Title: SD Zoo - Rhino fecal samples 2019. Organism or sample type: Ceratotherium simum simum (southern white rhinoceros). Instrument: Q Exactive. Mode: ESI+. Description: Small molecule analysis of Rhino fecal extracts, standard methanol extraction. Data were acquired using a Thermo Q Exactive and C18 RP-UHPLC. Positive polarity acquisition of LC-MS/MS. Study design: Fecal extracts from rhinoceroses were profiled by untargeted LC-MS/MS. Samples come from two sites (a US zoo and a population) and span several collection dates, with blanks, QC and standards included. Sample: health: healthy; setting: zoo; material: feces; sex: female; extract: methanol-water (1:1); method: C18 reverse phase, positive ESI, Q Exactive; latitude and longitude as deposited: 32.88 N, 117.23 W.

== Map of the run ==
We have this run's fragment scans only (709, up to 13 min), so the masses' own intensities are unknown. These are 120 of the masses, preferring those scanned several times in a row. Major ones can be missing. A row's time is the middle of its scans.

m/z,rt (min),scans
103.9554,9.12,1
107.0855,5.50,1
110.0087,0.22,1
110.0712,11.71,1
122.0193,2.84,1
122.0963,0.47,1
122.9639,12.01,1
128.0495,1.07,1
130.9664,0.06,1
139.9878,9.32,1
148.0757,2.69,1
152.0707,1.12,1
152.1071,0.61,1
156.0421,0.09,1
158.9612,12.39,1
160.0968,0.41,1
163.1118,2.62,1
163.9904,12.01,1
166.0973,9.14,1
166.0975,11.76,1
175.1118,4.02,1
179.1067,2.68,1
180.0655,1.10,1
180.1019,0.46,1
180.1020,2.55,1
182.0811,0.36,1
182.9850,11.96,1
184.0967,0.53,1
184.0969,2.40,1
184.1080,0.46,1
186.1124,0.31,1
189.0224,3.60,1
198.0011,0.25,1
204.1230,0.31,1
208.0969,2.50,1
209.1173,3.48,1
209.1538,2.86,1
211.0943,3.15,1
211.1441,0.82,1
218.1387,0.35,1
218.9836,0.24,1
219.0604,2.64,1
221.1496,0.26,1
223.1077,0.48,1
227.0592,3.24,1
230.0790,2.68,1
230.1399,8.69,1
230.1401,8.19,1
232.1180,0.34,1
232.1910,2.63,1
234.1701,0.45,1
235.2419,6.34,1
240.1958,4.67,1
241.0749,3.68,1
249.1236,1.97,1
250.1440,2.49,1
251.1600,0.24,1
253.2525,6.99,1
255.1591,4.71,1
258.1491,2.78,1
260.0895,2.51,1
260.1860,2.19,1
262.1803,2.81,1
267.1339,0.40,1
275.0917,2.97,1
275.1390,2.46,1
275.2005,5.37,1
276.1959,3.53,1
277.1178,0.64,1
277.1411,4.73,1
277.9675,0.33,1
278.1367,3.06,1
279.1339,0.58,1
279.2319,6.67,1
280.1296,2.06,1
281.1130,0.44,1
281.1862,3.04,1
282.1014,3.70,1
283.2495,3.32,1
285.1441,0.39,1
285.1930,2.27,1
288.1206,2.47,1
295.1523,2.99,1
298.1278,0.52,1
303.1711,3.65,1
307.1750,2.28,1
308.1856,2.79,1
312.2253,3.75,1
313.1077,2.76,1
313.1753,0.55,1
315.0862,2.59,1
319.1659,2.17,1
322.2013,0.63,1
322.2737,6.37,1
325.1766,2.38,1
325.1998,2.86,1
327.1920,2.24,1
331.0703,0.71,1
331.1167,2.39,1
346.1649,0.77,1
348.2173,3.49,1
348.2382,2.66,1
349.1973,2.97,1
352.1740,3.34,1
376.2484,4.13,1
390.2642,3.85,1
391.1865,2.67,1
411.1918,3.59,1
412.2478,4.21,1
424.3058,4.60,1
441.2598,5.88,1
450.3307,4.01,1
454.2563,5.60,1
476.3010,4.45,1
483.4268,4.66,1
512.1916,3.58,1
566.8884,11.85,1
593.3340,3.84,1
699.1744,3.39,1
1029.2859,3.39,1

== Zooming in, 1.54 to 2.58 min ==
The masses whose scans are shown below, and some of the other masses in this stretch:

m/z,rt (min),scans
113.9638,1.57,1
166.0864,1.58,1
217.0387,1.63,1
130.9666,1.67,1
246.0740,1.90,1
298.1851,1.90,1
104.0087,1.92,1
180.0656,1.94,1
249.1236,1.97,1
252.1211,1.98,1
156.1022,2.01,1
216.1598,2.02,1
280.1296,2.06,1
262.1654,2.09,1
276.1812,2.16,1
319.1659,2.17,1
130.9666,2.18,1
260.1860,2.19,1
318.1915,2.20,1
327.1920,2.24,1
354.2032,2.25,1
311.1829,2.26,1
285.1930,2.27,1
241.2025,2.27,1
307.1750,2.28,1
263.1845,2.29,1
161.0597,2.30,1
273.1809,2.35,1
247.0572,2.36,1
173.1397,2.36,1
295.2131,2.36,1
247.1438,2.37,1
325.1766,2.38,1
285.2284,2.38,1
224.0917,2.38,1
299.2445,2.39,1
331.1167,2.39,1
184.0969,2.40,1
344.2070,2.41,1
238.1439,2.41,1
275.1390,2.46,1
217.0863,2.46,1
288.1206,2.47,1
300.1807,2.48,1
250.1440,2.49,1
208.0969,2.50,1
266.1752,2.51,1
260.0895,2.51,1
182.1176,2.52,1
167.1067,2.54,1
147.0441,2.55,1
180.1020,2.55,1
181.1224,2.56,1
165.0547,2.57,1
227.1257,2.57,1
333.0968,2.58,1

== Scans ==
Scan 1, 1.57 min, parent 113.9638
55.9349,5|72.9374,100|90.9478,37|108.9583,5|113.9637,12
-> Reads as iron adduct ion (FeC2H4NO+).

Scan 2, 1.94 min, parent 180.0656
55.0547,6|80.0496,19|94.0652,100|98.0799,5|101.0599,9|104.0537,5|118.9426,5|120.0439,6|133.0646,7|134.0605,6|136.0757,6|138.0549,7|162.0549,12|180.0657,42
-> C9H9NO3, [M+H]+: 4-Acetamidobenzoic acid or an isomer (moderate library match). CC(=O)Nc1ccc(C(=O)O)cc1. (Benzenoids / Benzene and substituted derivatives)

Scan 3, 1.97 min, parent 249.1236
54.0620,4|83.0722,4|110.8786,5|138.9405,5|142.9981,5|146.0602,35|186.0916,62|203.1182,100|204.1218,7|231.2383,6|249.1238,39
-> Composition C13H17N2O3+; not identified further.

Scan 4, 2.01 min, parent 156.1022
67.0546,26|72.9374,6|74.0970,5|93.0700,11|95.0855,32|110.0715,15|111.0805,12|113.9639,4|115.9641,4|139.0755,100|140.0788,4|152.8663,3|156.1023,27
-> Composition C8H14NO2+; not identified further.

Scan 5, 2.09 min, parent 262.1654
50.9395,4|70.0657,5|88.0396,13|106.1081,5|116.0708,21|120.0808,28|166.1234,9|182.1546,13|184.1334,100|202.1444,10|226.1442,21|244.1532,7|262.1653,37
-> Likely formula C12H23NO5 ([M+H]+, ion C12H24NO5+).

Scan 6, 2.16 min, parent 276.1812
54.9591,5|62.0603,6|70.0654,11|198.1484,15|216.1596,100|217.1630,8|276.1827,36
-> Likely formula C13H25NO5 ([M+H]+, ion C13H26NO5+).

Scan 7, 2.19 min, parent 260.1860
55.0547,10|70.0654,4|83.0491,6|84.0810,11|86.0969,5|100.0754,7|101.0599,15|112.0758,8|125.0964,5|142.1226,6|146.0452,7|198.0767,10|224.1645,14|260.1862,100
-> Composition C13H26NO4+; not identified further. Class: Fatty Acyls.

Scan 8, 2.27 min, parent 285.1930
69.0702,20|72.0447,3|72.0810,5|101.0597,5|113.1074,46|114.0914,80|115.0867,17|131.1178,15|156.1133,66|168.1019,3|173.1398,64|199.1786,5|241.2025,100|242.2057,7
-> Precursor loses CO2 to 241.2025. Small ions: 173.1398 C7H17N4O+, 156.1133 C7H14N3O+, 114.0914 C6H12NO+, 113.1074 C6H13N2+, 69.0702 C5H9+.

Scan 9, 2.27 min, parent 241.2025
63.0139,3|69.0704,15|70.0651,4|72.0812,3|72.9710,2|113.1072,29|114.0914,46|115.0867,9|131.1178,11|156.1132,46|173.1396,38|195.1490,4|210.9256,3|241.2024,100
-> Likely formula C12H24N4O ([M+H]+, ion C12H25N4O+). Class: Carboxylic acids and derivatives.
Structure candidates for C12H24N4O [M+H]+, most likely first:
CC(=O)NCCCCNC(N)=NCC=C(C)C: 0.29
CC(=O)NCCCCN(CC=C(C)C)C(=N)N: 0.24
something else: 0.47

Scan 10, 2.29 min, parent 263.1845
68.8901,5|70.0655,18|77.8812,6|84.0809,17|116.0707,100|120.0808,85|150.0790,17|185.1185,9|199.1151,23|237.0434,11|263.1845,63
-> Elutes with scan 9, and the two masses fit one molecule, C12H24N4O, as [M+H]+ there and [M+Na]+ here. The ion is then C12H24N4NaO+.

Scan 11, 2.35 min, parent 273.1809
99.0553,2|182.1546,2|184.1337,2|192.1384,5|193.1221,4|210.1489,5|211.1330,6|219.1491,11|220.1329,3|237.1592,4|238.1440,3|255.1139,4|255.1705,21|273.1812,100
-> Likely formula C13H24N2O4 ([M+H]+, ion C13H25N2O4+).

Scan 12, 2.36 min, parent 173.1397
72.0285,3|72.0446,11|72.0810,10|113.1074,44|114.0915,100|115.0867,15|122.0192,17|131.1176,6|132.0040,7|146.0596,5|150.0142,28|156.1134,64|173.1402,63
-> C7H16N4O, [M+H]+: Acetylagmatine or an isomer (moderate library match). CC(=O)NCCCCN=C(N)N

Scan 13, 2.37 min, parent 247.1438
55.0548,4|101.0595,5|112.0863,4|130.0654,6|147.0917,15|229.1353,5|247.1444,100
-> Composition C14H19N2O2+; not identified further.

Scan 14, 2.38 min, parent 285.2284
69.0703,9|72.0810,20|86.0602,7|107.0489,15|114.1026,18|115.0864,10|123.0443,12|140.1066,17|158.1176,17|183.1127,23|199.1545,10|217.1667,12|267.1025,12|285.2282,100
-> Precursor loses C5H8 to 217.1667. Small ions: 158.1176 C8H16NO2+, 140.1066 C8H14NO+, 115.0864 C5H11N2O+, 114.1026 C5H12N3+, 72.0810 C4H10N+. Candidate ion formulas, none certain: C14H29N4O2+ 0.36.

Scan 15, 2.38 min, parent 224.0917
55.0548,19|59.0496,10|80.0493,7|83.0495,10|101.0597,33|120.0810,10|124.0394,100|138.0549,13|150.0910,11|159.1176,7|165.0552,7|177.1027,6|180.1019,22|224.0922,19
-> Likely formula C11H14NO4 ([M]+, ion C11H14NO4+).
Structure candidates for C11H14NO4 [M]+, most likely first:
O=C(O)CCCC[n+]1cccc(C(=O)O)c1 (in silico): 0.15
something else: 0.85

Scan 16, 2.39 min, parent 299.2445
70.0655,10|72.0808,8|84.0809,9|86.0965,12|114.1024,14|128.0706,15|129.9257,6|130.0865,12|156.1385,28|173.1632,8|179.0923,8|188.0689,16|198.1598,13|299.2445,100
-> Small ions: 156.1385 C9H18NO+, 130.0865 C6H12NO2+, 128.0706 C6H10NO2+, 114.1024 C5H12N3+, 86.0965 C5H12N+. Commonly read as 86.0965 (leucine or isoleucine immonium), though other structures fit.

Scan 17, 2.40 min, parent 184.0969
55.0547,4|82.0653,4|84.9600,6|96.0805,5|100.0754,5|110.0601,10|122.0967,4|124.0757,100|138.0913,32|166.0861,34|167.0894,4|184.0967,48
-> Likely formula C9H13NO3 ([M+H]+, ion C9H14NO3+).
Structure candidates for C9H13NO3 [M+H]+, most likely first:
CC1(C)OC(=O)C2C(=O)NCCC21: 0.07
O=C(O)CC12CCCN1C(=O)CC2 (in silico): 0.04
something else: 0.89

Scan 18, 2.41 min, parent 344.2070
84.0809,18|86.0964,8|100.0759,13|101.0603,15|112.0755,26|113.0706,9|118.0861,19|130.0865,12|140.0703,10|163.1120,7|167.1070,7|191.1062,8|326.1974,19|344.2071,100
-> Tentative composition C17H30NO6+. Another ion of the same compound would help confirm this.

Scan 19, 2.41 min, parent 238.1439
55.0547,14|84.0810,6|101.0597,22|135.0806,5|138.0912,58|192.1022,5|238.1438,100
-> Tentative composition C13H20NO3+.

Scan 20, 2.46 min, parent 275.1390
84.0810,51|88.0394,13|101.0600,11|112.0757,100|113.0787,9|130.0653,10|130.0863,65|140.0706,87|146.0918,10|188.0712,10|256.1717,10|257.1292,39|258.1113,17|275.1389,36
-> Likely formula C15H18N2O3 ([M+H]+, ion C15H19N2O3+).
Structure candidates for C15H18N2O3 [M+H]+, most likely first:
O=C(O)CCCCNCC(=O)c1c[nH]c2ccccc12 (in silico): 0.10
something else: 0.90

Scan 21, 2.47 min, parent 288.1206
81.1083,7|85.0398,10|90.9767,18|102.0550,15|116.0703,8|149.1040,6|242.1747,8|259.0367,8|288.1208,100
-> Tentative composition C14H19NNaO4+. Another ion of the same compound would help confirm this.

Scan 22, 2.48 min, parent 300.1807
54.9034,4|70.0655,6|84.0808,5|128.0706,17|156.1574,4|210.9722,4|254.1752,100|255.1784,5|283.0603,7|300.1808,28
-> Composition C15H26NO5+; not identified further. Class: Carboxylic acids and derivatives.

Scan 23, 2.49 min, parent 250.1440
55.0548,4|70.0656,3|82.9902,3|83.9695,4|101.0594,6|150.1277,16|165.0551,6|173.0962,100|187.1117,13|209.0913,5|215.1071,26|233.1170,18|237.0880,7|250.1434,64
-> Composition C14H20NO3+; not identified further.

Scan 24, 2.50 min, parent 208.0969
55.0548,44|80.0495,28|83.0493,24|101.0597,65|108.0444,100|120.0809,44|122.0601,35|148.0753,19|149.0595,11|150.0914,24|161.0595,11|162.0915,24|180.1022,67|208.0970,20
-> Composition C11H14NO3+; not identified further.
Structure candidates, most likely first:
5-[2-formyl-5-(hydroxymethyl)pyrrol-1-yl]pentanoic acid, O=Cc1ccc(CO)n1CCCCC(=O)O as [M+H-H2O]+ (in silico): 0.06
CC(C)C1C(=O)OCc2ccc(C=O)n21 as [M+H]+: 0.06
CC(CC(=O)O)Cn1c(C=O)ccc1CO as [M+H-H2O]+ (in silico): 0.03
something else: 0.85

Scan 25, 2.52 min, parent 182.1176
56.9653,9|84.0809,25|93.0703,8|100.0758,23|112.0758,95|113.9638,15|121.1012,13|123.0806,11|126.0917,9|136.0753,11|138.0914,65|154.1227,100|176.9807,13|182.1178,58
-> Composition C10H16NO2+; not identified further.
Structure candidates for C10H17NO3 [M+H-H2O]+, most likely first:
5-(2-oxopiperidin-1-yl)pentanoic acid, O=C(O)CCCCN1CCCCC1=O: 0.44
something else: 0.56

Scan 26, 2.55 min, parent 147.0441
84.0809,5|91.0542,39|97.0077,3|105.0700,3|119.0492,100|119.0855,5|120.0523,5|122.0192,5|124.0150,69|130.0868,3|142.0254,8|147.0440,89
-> Composition C9H7O2+; not identified further.

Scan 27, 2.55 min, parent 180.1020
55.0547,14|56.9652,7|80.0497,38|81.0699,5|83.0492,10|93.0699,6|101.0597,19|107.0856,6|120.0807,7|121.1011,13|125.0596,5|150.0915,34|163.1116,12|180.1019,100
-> Composition C10H14NO2+; not identified further.

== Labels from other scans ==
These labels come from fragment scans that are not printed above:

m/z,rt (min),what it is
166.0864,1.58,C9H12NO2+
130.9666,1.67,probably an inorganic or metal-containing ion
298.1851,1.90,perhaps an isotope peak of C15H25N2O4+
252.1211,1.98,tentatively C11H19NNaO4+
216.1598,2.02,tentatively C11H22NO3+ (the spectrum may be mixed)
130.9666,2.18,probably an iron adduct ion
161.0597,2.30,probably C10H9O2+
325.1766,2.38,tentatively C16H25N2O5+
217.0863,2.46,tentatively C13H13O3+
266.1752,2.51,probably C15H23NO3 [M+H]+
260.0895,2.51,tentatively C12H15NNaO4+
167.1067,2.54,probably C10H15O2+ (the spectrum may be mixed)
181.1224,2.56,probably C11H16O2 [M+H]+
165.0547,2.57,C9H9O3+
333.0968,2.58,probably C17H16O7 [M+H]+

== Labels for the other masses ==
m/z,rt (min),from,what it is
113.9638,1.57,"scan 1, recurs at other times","probably an iron adduct ion (perhaps background, or a peak's tail)"
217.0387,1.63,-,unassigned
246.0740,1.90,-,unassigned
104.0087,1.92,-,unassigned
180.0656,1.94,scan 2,"tentatively 4-Acetamidobenzoic acid or an isomer, C9H9NO3 [M+H]+"
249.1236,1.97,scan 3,C13H17N2O3+
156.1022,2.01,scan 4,C8H14NO2+
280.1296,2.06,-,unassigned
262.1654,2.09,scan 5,probably C12H23NO5 [M+H]+
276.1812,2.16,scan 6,probably C13H25NO5 [M+H]+
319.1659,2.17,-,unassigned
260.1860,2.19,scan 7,C13H26NO4+
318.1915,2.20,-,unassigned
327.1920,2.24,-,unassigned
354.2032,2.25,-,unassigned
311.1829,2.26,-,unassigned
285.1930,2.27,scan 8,unassigned
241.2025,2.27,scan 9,probably C12H24N4O [M+H]+
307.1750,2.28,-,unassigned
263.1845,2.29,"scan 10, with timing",probably [M+Na]+ of the molecule that gives 241.2025 (C12H24N4O)
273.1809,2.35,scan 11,probably C13H24N2O4 [M+H]+
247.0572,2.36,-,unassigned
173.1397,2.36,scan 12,"tentatively Acetylagmatine or an isomer, C7H16N4O [M+H]+"
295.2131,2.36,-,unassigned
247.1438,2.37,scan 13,C14H19N2O2+
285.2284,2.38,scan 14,unassigned
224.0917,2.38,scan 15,probably C11H14NO4 [M]+
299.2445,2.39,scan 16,unassigned
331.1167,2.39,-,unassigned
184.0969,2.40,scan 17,probably C9H13NO3 [M+H]+
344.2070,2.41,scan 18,tentatively C17H30NO6+
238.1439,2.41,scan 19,tentatively C13H20NO3+
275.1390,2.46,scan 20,probably C15H18N2O3 [M+H]+
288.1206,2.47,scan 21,tentatively C14H19NNaO4+
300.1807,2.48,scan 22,C15H26NO5+
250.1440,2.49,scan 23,C14H20NO3+
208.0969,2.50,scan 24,C11H14NO3+
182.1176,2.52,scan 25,C10H16NO2+
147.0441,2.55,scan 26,C9H7O2+
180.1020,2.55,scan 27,C10H14NO2+
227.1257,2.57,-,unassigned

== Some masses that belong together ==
- At 2.27 min, 2 masses probably come from one molecule, C12H24N4O: 241.2025 [M+H]+ and 263.1845 [M+Na]+.